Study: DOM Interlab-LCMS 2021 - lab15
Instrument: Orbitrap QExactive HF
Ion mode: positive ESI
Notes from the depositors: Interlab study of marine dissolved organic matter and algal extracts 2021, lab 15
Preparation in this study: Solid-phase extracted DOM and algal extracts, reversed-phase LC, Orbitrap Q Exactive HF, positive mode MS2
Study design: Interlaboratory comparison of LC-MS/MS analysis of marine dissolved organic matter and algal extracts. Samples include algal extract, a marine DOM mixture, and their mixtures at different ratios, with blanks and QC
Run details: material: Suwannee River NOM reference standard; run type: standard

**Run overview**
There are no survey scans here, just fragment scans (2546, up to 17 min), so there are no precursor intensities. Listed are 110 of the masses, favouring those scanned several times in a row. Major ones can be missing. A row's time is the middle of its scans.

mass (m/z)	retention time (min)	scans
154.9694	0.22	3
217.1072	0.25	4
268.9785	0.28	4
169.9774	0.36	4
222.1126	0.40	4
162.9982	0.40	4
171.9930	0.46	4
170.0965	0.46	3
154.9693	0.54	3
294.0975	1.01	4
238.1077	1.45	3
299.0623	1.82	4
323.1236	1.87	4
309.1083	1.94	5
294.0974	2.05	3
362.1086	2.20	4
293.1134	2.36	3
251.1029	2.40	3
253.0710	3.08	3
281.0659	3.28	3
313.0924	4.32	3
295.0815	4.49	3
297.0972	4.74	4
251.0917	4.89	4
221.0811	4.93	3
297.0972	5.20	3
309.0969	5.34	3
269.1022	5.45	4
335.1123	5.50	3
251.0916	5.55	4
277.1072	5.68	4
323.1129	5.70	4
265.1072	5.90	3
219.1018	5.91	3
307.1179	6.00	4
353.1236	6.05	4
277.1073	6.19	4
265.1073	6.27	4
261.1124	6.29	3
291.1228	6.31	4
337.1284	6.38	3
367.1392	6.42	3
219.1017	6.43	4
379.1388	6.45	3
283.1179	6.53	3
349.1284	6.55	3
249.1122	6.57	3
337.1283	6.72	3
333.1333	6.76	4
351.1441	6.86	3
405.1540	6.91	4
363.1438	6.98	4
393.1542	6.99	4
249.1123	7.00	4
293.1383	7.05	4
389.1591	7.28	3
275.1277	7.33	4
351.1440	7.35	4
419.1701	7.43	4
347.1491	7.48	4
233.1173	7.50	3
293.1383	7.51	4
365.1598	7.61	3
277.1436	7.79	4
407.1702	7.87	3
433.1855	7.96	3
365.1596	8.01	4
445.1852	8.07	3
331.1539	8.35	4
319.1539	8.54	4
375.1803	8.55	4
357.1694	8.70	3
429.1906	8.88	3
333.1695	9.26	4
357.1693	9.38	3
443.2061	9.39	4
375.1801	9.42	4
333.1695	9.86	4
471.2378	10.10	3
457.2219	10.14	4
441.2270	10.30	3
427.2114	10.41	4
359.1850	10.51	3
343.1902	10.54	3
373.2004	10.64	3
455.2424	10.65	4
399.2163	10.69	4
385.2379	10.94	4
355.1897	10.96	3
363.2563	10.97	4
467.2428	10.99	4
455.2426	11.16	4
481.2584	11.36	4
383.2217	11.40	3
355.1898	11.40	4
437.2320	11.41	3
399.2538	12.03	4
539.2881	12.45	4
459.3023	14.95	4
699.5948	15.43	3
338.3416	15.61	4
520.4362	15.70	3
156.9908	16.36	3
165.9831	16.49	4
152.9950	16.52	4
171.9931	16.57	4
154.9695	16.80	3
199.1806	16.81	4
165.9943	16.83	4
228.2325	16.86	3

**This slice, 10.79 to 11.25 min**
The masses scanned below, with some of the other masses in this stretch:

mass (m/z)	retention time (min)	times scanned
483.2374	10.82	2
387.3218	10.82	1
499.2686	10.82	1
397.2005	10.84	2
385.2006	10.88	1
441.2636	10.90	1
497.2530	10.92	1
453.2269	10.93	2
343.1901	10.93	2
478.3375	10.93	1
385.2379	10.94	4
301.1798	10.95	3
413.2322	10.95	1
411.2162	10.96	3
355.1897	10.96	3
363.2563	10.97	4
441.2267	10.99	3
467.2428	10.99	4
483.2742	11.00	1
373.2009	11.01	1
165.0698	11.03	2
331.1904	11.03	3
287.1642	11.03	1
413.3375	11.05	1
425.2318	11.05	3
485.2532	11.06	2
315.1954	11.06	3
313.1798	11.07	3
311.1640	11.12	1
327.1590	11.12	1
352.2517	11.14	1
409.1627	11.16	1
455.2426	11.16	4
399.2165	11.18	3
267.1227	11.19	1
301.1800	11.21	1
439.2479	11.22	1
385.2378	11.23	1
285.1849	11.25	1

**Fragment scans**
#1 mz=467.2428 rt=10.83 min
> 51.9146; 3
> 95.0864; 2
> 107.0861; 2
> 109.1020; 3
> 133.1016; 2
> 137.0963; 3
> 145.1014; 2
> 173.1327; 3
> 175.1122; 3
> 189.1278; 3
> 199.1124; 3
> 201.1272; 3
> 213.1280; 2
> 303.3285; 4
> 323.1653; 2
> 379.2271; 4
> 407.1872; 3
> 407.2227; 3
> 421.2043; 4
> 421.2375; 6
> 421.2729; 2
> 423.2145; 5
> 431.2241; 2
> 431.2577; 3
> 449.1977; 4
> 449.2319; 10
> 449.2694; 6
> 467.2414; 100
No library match. Formula: undetermined. Mass differences fit 2 H2O to 431.2241, C2H4O2 to 407.2227. Low-mass fragments fit 173.1327 C13H17+, 145.1014 C11H13+, 133.1016 C10H13+, 109.1020 C8H13+, 107.0861 C8H11+, 95.0864 C7H11+.

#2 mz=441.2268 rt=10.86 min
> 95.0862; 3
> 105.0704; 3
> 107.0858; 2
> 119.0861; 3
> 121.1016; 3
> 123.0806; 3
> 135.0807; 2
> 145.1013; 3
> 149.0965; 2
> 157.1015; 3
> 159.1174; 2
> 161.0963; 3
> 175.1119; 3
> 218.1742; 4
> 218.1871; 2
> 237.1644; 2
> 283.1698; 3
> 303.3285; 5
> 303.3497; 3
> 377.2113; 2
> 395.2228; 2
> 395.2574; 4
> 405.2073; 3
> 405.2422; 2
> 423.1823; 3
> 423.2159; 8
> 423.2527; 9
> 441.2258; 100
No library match. Formula: undetermined. Mass differences fit 2 H2O to 405.2073, CH2O2 to 395.2228, CH2O2 + H2O to 377.2113. Low-mass fragments fit 159.1174 C12H15+, 157.1015 C12H13+, 149.0965 C10H13O+, 145.1013 C11H13+, 135.0807 C9H11O+, 121.1016 C9H13+, 119.0861 C9H11+, 107.0858 C8H11+, 105.0704 C8H9+, 95.0862 C7H11+.

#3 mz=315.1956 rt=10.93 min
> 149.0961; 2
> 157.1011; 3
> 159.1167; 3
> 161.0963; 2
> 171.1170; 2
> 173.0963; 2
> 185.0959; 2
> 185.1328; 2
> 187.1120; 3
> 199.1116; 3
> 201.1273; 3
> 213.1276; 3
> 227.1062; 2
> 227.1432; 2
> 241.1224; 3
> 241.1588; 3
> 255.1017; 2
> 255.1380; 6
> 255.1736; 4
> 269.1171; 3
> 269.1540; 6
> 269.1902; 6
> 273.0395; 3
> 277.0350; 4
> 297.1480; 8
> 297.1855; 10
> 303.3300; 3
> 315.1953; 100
Composition C20H27O3+; not identified further. (p = 0.99).
Assigned peaks: 149.0961 C10H13O+ (C10H14O2 lost) | 157.1011 C12H13+ (C8H14O3 lost) | 159.1167 C12H15+ (C8H12O3 lost) | 161.0963 C11H13O+ (C9H14O2 lost) | 171.1170 C13H15+ (C7H12O3 lost) | 173.0963 C12H13O+ (C8H14O2 lost) | 185.0959 C13H13O+ (C7H14O2 lost) | 185.1328 C14H17+ (C6H10O3 lost) | 187.1120 C13H15O+ (C7H12O2 lost) | 201.1273 C14H17O+ (C6H10O2 lost) | 213.1276 C15H17O+ (C5H10O2 lost) | 227.1432 C16H19O+ (C4H8O2 lost) | 241.1224 C16H17O2+ (C4H10O lost) | 241.1588 C17H21O+ (C3H6O2 lost) | 255.1380 C17H19O2+ (C3H8O lost) | 269.1540 C18H21O2+ (C2H6O lost) | 269.1902 C19H25O+ (CH2O2 lost) | 297.1855 C20H25O2+ (H2O lost) | 315.1953 C20H27O3+ (precursor)

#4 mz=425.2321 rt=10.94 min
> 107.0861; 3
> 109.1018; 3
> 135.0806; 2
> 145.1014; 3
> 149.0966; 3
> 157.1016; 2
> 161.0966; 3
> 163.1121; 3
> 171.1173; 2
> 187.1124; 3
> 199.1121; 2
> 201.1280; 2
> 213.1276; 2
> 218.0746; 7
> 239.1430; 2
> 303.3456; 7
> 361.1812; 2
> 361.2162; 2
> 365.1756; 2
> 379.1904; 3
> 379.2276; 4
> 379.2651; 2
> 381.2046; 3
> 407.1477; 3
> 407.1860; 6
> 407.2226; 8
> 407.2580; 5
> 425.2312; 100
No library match. Formula: undetermined. Mass differences fit H2O to 407.2226, CH2O2 to 379.2276. Low-mass fragments fit 171.1173 C13H15+, 163.1121 C11H15O+, 157.1016 C12H13+, 149.0966 C10H13O+, 145.1014 C11H13+, 109.1018 C8H13+, 107.0861 C8H11+.

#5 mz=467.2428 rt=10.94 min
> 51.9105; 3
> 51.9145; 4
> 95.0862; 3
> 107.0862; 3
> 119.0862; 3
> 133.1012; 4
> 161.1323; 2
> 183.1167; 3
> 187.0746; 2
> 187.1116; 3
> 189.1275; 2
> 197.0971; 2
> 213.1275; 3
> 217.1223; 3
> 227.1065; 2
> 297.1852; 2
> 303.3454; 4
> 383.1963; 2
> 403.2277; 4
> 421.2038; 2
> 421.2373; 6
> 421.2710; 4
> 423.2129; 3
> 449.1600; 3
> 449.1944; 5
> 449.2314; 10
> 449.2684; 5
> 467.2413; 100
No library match. Formula: undetermined. Mass differences fit C2H6O to 421.2038, CH2O2 + H2O to 403.2277. Low-mass fragments fit 133.1012 C10H13+, 119.0862 C9H11+, 107.0862 C8H11+, 95.0862 C7H11+.

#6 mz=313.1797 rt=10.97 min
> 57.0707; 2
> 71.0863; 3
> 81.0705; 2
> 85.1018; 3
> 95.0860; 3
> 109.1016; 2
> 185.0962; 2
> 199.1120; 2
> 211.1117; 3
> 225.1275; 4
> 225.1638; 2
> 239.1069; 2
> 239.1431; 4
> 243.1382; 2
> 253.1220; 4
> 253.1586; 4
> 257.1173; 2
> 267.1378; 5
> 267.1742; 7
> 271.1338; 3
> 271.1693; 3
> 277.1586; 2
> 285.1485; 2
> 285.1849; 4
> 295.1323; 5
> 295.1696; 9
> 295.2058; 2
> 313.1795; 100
Composition C20H25O3+; not identified further. (p = 1.00).
Assigned peaks: 57.0707 C4H9+ | 71.0863 C5H11+ | 81.0705 C6H9+ | 85.1018 C6H13+ | 95.0860 C7H11+ | 109.1016 C8H13+ | 185.0962 C13H13O+ (C7H12O2 lost) | 199.1120 C14H15O+ (C6H10O2 lost) | 211.1117 C15H15O+ (C5H10O2 lost) | 225.1275 C16H17O+ (C4H8O2 lost) | 225.1638 C17H21+ (C3H4O3 lost) | 239.1069 C16H15O2+ (C4H10O lost) | 239.1431 C17H19O+ (C3H6O2 lost) | 243.1382 C16H19O2+ (C4H6O lost) | 271.1338 C17H19O3+ (C3H6 lost) | 295.1696 C20H23O2+ (H2O lost) | 313.1795 C20H25O3+ (precursor)

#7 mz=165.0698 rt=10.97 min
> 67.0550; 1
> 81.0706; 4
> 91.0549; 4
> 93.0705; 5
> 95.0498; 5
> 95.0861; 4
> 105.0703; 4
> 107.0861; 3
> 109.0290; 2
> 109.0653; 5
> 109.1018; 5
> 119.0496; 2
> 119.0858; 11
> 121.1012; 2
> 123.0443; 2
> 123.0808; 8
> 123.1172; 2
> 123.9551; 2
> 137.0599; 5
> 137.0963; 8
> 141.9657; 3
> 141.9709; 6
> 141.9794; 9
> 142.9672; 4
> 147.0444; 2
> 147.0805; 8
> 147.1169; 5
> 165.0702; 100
Tentative composition C13H9+.

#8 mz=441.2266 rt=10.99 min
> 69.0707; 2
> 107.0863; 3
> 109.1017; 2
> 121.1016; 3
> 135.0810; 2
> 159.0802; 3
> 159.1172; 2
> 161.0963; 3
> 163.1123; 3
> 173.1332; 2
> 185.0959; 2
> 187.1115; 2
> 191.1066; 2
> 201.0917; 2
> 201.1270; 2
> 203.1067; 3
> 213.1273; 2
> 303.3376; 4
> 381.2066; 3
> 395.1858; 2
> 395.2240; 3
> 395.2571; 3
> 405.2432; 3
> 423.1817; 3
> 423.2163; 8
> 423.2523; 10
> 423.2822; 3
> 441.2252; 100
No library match. Formula: undetermined. Mass differences fit CH2O2 to 395.2240, C2H6O to 395.1858, C2H4O2 to 381.2066. Low-mass fragments fit 173.1332 C13H17+, 163.1123 C11H15O+, 159.1172 C12H15+, 135.0810 C9H11O+, 121.1016 C9H13+, 109.1017 C8H13+, 107.0863 C8H11+, 69.0707 C5H9+.

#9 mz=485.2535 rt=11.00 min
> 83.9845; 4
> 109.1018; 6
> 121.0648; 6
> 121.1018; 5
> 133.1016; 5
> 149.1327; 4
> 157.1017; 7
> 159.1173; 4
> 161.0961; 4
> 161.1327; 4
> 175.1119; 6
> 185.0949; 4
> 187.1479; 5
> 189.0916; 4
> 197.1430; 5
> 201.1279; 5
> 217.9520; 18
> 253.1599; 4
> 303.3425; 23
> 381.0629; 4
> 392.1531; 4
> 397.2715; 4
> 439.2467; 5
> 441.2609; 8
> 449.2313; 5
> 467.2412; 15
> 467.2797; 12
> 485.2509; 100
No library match. Formula: undetermined. Low-mass fragments fit 161.1327 C12H17+, 159.1173 C12H15+, 157.1017 C12H13+, 149.1327 C11H17+, 133.1016 C10H13+, 121.1018 C9H13+, 109.1018 C8H13+.

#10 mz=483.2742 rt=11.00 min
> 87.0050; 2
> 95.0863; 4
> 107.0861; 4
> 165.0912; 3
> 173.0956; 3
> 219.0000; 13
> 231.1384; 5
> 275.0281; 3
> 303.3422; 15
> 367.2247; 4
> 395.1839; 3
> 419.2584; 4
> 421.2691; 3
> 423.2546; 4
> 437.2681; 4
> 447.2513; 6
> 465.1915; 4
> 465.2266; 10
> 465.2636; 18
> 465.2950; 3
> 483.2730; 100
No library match. Formula: undetermined. Mass differences fit C2H4O2 to 423.2546. Low-mass fragments fit 107.0861 C8H11+, 95.0863 C7H11+.

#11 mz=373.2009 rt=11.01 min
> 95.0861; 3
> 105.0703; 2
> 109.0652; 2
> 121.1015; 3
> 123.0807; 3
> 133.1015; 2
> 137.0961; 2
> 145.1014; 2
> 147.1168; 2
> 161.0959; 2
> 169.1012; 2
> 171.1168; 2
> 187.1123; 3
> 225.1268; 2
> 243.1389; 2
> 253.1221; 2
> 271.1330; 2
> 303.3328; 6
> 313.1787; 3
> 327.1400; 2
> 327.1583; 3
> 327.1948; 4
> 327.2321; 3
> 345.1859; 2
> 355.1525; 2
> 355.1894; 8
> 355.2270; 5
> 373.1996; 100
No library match. Formula: undetermined. Low-mass fragments fit 169.1012 C13H13+, 147.1168 C11H15+, 145.1014 C11H13+, 133.1015 C10H13+, 123.0807 C8H11O+, 121.1015 C9H13+, 109.0652 C7H9O+, 105.0703 C8H9+, 95.0861 C7H11+.

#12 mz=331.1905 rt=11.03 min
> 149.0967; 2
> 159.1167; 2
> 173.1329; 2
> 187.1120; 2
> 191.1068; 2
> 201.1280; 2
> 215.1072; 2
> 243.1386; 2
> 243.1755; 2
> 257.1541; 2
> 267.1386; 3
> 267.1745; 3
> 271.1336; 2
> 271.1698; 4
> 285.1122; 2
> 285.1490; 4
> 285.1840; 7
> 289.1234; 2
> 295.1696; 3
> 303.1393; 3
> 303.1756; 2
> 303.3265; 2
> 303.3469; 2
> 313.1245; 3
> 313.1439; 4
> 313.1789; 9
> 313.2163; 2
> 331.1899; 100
Composition C20H27O4+; not identified further. (p = 0.98).
Assigned peaks: 149.0967 C10H13O+ (C10H14O3 lost) | 159.1167 C12H15+ (C8H12O4 lost) | 173.1329 C13H17+ (C7H10O4 lost) | 187.1120 C13H15O+ (C7H12O3 lost) | 191.1068 C12H15O2+ (C8H12O2 lost) | 201.1280 C14H17O+ (C6H10O3 lost) | 215.1072 C14H15O2+ (C6H12O2 lost) | 243.1386 C16H19O2+ (C4H8O2 lost) | 243.1755 C17H23O+ (C3H4O3 lost) | 257.1541 C17H21O2+ (C3H6O2 lost) | 267.1386 C18H19O2+ | 267.1745 C19H23O+ (CH2O2 + H2O lost) | 271.1336 C17H19O3+ (C3H8O lost) | 271.1698 C18H23O2+ (C2H4O2 lost) | 285.1490 C18H21O3+ (C2H6O lost) | 295.1696 C20H23O2+ (2 H2O lost) | 331.1899 C20H27O4+ (precursor)

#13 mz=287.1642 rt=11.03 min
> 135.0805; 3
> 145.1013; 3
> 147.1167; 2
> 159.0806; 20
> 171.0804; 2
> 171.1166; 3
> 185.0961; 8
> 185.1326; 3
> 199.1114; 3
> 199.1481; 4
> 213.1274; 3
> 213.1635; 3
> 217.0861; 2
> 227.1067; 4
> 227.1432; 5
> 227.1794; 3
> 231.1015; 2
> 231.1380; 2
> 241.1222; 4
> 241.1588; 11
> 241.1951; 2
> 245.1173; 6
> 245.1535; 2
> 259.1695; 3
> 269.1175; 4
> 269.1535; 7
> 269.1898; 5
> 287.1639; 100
Likely formula C18H22O3 ([M+H]+, ion C18H23O3+). (p = 0.82).
Assigned peaks: 135.0805 C9H11O+ (C9H12O2 lost) | 145.1013 C11H13+ (C7H10O3 lost) | 147.1167 C11H15+ (C7H8O3 lost) | 159.0806 C11H11O+ (C7H12O2 lost) | 171.0804 C12H11O+ (C6H12O2 lost) | 171.1166 C13H15+ (C5H8O3 lost) | 185.0961 C13H13O+ (C5H10O2 lost) | 185.1326 C14H17+ (C4H6O3 lost) | 199.1481 C15H19+ (C3H4O3 lost) | 213.1274 C15H17O+ (C3H6O2 lost) | 217.0861 C13H13O3+ (C5H10 lost) | 227.1067 C15H15O2+ (C3H8O lost) | 227.1432 C16H19O+ (C2H4O2 lost) | 231.1380 C15H19O2+ (C3H4O lost) | 241.1588 C17H21O+ (CH2O2 lost) | 245.1173 C15H17O3+ (C3H6 lost) | 259.1695 C17H23O2+ (CO lost) | 287.1639 C18H23O3+ (precursor)
Possible structures for C18H22O3 [M+H]+ (probability): Cc1ccc2c(c1)C(=O)CC1C(C)(C(=O)O)CCCC21C, p=0.10 | CC(=O)c1ccc2c(c1)C1(C)CCCC2(C)C1CC(=O)O, p=0.05 | none of these, p=0.85

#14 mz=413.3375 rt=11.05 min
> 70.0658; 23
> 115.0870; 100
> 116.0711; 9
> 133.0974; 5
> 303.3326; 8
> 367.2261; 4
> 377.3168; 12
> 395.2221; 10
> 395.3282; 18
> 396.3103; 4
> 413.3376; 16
Likely formula C23H44N2O4 ([M+H]+, ion C23H45N2O4+). (p = 0.92). Class: Carboxylic acids and derivatives.
Assigned peaks: 70.0658 C4H8N+ | 115.0870 C5H11N2O+ | 116.0711 C5H10NO2+ | 133.0974 C5H13N2O2+ | 377.3168 C23H41N2O2+ (2 H2O lost) | 395.3282 C23H43N2O3+ (H2O lost) | 413.3376 C23H45N2O4+ (precursor)

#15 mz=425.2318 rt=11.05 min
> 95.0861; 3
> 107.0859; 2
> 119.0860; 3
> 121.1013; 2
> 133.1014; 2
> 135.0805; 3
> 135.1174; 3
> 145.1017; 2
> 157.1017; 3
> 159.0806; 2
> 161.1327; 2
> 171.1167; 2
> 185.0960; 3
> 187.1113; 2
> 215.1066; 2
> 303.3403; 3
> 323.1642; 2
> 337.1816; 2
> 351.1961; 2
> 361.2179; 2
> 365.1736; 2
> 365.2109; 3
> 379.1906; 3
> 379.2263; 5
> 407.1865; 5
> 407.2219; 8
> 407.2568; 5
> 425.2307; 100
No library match. Formula: undetermined. Mass differences fit H2O to 407.2219, C2H6O to 379.1906, CH2O2 + H2O to 361.2179. Low-mass fragments fit 161.1327 C12H17+, 157.1017 C12H13+, 145.1017 C11H13+, 135.1174 C10H15+, 133.1014 C10H13+, 121.1013 C9H13+, 119.0860 C9H11+, 107.0859 C8H11+, 95.0861 C7H11+.

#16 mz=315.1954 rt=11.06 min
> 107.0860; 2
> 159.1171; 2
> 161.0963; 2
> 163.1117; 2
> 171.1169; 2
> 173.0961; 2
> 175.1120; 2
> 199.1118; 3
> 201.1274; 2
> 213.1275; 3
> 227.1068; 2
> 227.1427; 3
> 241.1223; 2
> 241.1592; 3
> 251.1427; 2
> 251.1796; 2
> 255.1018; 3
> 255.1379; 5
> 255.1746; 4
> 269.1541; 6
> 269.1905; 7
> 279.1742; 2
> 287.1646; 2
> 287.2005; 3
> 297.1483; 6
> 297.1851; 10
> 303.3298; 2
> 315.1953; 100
Composition C20H27O3+; not identified further. (p = 1.00).
Assigned peaks: 107.0860 C8H11+ | 159.1171 C12H15+ (C8H12O3 lost) | 161.0963 C11H13O+ (C9H14O2 lost) | 163.1117 C11H15O+ (C9H12O2 lost) | 171.1169 C13H15+ (C7H12O3 lost) | 173.0961 C12H13O+ (C8H14O2 lost) | 175.1120 C12H15O+ (C8H12O2 lost) | 199.1118 C14H15O+ (C6H12O2 lost) | 201.1274 C14H17O+ (C6H10O2 lost) | 213.1275 C15H17O+ (C5H10O2 lost) | 227.1068 C15H15O2+ (C5H12O lost) | 241.1592 C17H21O+ (C3H6O2 lost) | 251.1796 C19H23+ (CH2O2 + H2O lost) | 255.1746 C18H23O+ (C2H4O2 lost) | 269.1541 C18H21O2+ (C2H6O lost) | 269.1905 C19H25O+ (CH2O2 lost) | 287.1646 C18H23O3+ (C2H4 lost) | 297.1851 C20H25O2+ (H2O lost) | 315.1953 C20H27O3+ (precursor)

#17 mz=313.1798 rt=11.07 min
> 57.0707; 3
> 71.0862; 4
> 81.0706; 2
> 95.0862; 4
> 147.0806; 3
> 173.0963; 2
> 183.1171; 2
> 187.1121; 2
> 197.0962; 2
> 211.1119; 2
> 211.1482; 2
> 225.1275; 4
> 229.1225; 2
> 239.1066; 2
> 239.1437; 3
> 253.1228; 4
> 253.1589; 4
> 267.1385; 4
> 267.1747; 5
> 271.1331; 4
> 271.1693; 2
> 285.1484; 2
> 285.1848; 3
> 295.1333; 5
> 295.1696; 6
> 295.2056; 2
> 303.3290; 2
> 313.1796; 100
Composition C20H25O3+; not identified further. (p = 1.00).
Assigned peaks: 57.0707 C4H9+ | 71.0862 C5H11+ | 81.0706 C6H9+ | 95.0862 C7H11+ | 147.0806 C10H11O+ (C10H14O2 lost) | 173.0963 C12H13O+ (C8H12O2 lost) | 183.1171 C14H15+ (C6H10O3 lost) | 187.1121 C13H15O+ (C7H10O2 lost) | 197.0962 C14H13O+ (C6H12O2 lost) | 211.1119 C15H15O+ (C5H10O2 lost) | 211.1482 C16H19+ (C4H6O3 lost) | 225.1275 C16H17O+ (C4H8O2 lost) | 229.1225 C15H17O2+ (C5H8O lost) | 239.1437 C17H19O+ (C3H6O2 lost) | 253.1228 C17H17O2+ (C3H8O lost) | 253.1589 C18H21O+ (C2H4O2 lost) | 267.1385 C18H19O2+ (C2H6O lost) | 267.1747 C19H23O+ (CH2O2 lost) | 271.1331 C17H19O3+ (C3H6 lost) | 271.1693 C18H23O2+ (C2H2O lost) | 295.1696 C20H23O2+ (H2O lost) | 313.1796 C20H25O3+ (precursor)

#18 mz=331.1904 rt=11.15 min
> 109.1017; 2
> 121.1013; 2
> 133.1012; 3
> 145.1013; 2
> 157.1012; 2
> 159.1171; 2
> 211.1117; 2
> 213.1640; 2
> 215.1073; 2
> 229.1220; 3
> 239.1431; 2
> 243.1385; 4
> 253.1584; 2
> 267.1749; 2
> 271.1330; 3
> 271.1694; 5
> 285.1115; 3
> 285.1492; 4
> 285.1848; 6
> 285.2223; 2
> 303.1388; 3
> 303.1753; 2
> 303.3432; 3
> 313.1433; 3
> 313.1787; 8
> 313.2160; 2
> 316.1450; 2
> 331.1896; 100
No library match. Formula: undetermined. Mass differences fit C2H6O to 285.1492, C2H4O2 to 271.1694, CH2O2 + H2O to 267.1749. Low-mass fragments fit 159.1171 C12H15+, 145.1013 C11H13+, 133.1012 C10H13+, 121.1013 C9H13+, 109.1017 C8H13+.

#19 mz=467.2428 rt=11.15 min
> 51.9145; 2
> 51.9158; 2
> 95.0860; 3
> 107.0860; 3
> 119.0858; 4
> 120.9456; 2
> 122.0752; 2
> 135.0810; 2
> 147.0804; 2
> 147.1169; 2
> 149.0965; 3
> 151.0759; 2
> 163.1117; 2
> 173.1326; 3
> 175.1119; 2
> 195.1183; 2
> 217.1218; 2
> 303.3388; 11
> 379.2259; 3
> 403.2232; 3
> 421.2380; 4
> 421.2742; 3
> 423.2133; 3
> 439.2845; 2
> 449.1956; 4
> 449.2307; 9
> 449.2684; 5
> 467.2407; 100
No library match. Formula: undetermined. Mass differences fit CH2O2 to 421.2380. Low-mass fragments fit 173.1326 C13H17+, 149.0965 C10H13O+, 147.1169 C11H15+, 135.0810 C9H11O+, 119.0858 C9H11+, 107.0860 C8H11+, 95.0860 C7H11+.

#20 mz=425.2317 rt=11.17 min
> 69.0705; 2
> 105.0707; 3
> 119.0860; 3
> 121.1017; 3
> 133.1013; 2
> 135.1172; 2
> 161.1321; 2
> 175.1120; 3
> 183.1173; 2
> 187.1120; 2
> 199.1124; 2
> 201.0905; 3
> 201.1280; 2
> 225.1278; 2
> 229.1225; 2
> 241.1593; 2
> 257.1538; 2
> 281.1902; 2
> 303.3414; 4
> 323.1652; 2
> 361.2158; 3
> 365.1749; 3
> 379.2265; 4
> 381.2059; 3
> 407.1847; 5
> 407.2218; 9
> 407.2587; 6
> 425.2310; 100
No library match. Formula: undetermined. Mass differences fit H2O to 407.2218. Low-mass fragments fit 135.1172 C10H15+, 133.1013 C10H13+, 121.1017 C9H13+, 119.0860 C9H11+, 105.0707 C8H9+, 69.0705 C5H9+.

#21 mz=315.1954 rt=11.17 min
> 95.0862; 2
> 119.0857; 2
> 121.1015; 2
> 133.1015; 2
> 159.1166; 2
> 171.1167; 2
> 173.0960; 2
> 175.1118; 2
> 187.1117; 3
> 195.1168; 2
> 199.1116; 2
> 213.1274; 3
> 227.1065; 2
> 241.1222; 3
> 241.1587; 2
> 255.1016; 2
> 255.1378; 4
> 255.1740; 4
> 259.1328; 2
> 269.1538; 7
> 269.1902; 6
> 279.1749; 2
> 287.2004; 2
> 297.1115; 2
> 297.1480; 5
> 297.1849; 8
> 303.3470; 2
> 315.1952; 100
Composition C20H27O3+; not identified further. (p = 1.00).
Assigned peaks: 95.0862 C7H11+ | 119.0857 C9H11+ (C11H16O3 lost) | 121.1015 C9H13+ (C11H14O3 lost) | 133.1015 C10H13+ (C10H14O3 lost) | 159.1166 C12H15+ (C8H12O3 lost) | 171.1167 C13H15+ (C7H12O3 lost) | 173.0960 C12H13O+ (C8H14O2 lost) | 175.1118 C12H15O+ (C8H12O2 lost) | 187.1117 C13H15O+ (C7H12O2 lost) | 195.1168 C15H15+ (C5H12O3 lost) | 199.1116 C14H15O+ (C6H12O2 lost) | 213.1274 C15H17O+ (C5H10O2 lost) | 269.1538 C18H21O2+ (C2H6O lost) | 269.1902 C19H25O+ (CH2O2 lost) | 279.1749 C20H23O+ (2 H2O lost) | 315.1952 C20H27O3+ (precursor)

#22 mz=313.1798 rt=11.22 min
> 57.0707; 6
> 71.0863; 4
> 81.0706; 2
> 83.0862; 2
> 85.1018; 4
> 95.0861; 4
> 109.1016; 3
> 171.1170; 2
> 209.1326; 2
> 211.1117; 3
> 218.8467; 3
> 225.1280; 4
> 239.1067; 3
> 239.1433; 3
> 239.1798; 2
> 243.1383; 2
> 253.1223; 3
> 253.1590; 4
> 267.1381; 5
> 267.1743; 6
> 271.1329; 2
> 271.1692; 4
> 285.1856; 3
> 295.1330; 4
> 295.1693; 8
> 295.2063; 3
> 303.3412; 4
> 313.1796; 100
Composition C20H25O3+; not identified further. (p = 1.00).
Assigned peaks: 57.0707 C4H9+ | 71.0863 C5H11+ | 81.0706 C6H9+ | 83.0862 C6H11+ | 85.1018 C6H13+ | 95.0861 C7H11+ | 109.1016 C8H13+ | 171.1170 C13H15+ (C7H10O3 lost) | 209.1326 C16H17+ (C4H8O3 lost) | 211.1117 C15H15O+ (C5H10O2 lost) | 225.1280 C16H17O+ (C4H8O2 lost) | 239.1067 C16H15O2+ (C4H10O lost) | 239.1433 C17H19O+ (C3H6O2 lost) | 239.1798 C18H23+ (C2H2O3 lost) | 243.1383 C16H19O2+ (C4H6O lost) | 253.1590 C18H21O+ (C2H4O2 lost) | 267.1381 C18H19O2+ (C2H6O lost) | 285.1856 C19H25O2+ (CO lost) | 313.1796 C20H25O3+ (precursor)

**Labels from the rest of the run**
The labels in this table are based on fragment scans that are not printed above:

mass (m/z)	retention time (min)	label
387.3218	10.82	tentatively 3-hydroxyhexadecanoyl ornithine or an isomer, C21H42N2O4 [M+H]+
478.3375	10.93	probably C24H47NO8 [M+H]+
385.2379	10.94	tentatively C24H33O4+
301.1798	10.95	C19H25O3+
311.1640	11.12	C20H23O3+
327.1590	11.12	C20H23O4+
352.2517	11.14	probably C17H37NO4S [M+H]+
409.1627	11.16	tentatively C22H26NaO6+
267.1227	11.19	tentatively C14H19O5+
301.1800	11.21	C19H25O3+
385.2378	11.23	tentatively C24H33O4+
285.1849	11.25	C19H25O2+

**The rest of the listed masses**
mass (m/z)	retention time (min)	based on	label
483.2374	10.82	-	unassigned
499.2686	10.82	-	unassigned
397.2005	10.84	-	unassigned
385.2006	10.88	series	likely an ethoxylated polymer, one of a series with steps of C2H4O
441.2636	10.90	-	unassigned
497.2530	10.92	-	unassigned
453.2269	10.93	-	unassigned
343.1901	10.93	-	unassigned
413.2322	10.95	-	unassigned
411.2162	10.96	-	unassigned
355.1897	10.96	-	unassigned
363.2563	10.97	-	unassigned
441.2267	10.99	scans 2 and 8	unassigned
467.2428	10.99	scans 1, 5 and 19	unassigned
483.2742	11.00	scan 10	unassigned
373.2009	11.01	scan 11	unassigned
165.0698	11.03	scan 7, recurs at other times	tentatively C13H9+ (perhaps background, or a peak's tail)
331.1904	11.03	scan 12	C20H27O4+
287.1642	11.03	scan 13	probably C18H22O3 [M+H]+
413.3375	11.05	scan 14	probably C23H44N2O4 [M+H]+
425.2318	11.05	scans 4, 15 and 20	unassigned
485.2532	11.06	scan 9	unassigned
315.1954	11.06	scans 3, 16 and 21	C20H27O3+
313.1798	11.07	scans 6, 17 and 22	C20H25O3+
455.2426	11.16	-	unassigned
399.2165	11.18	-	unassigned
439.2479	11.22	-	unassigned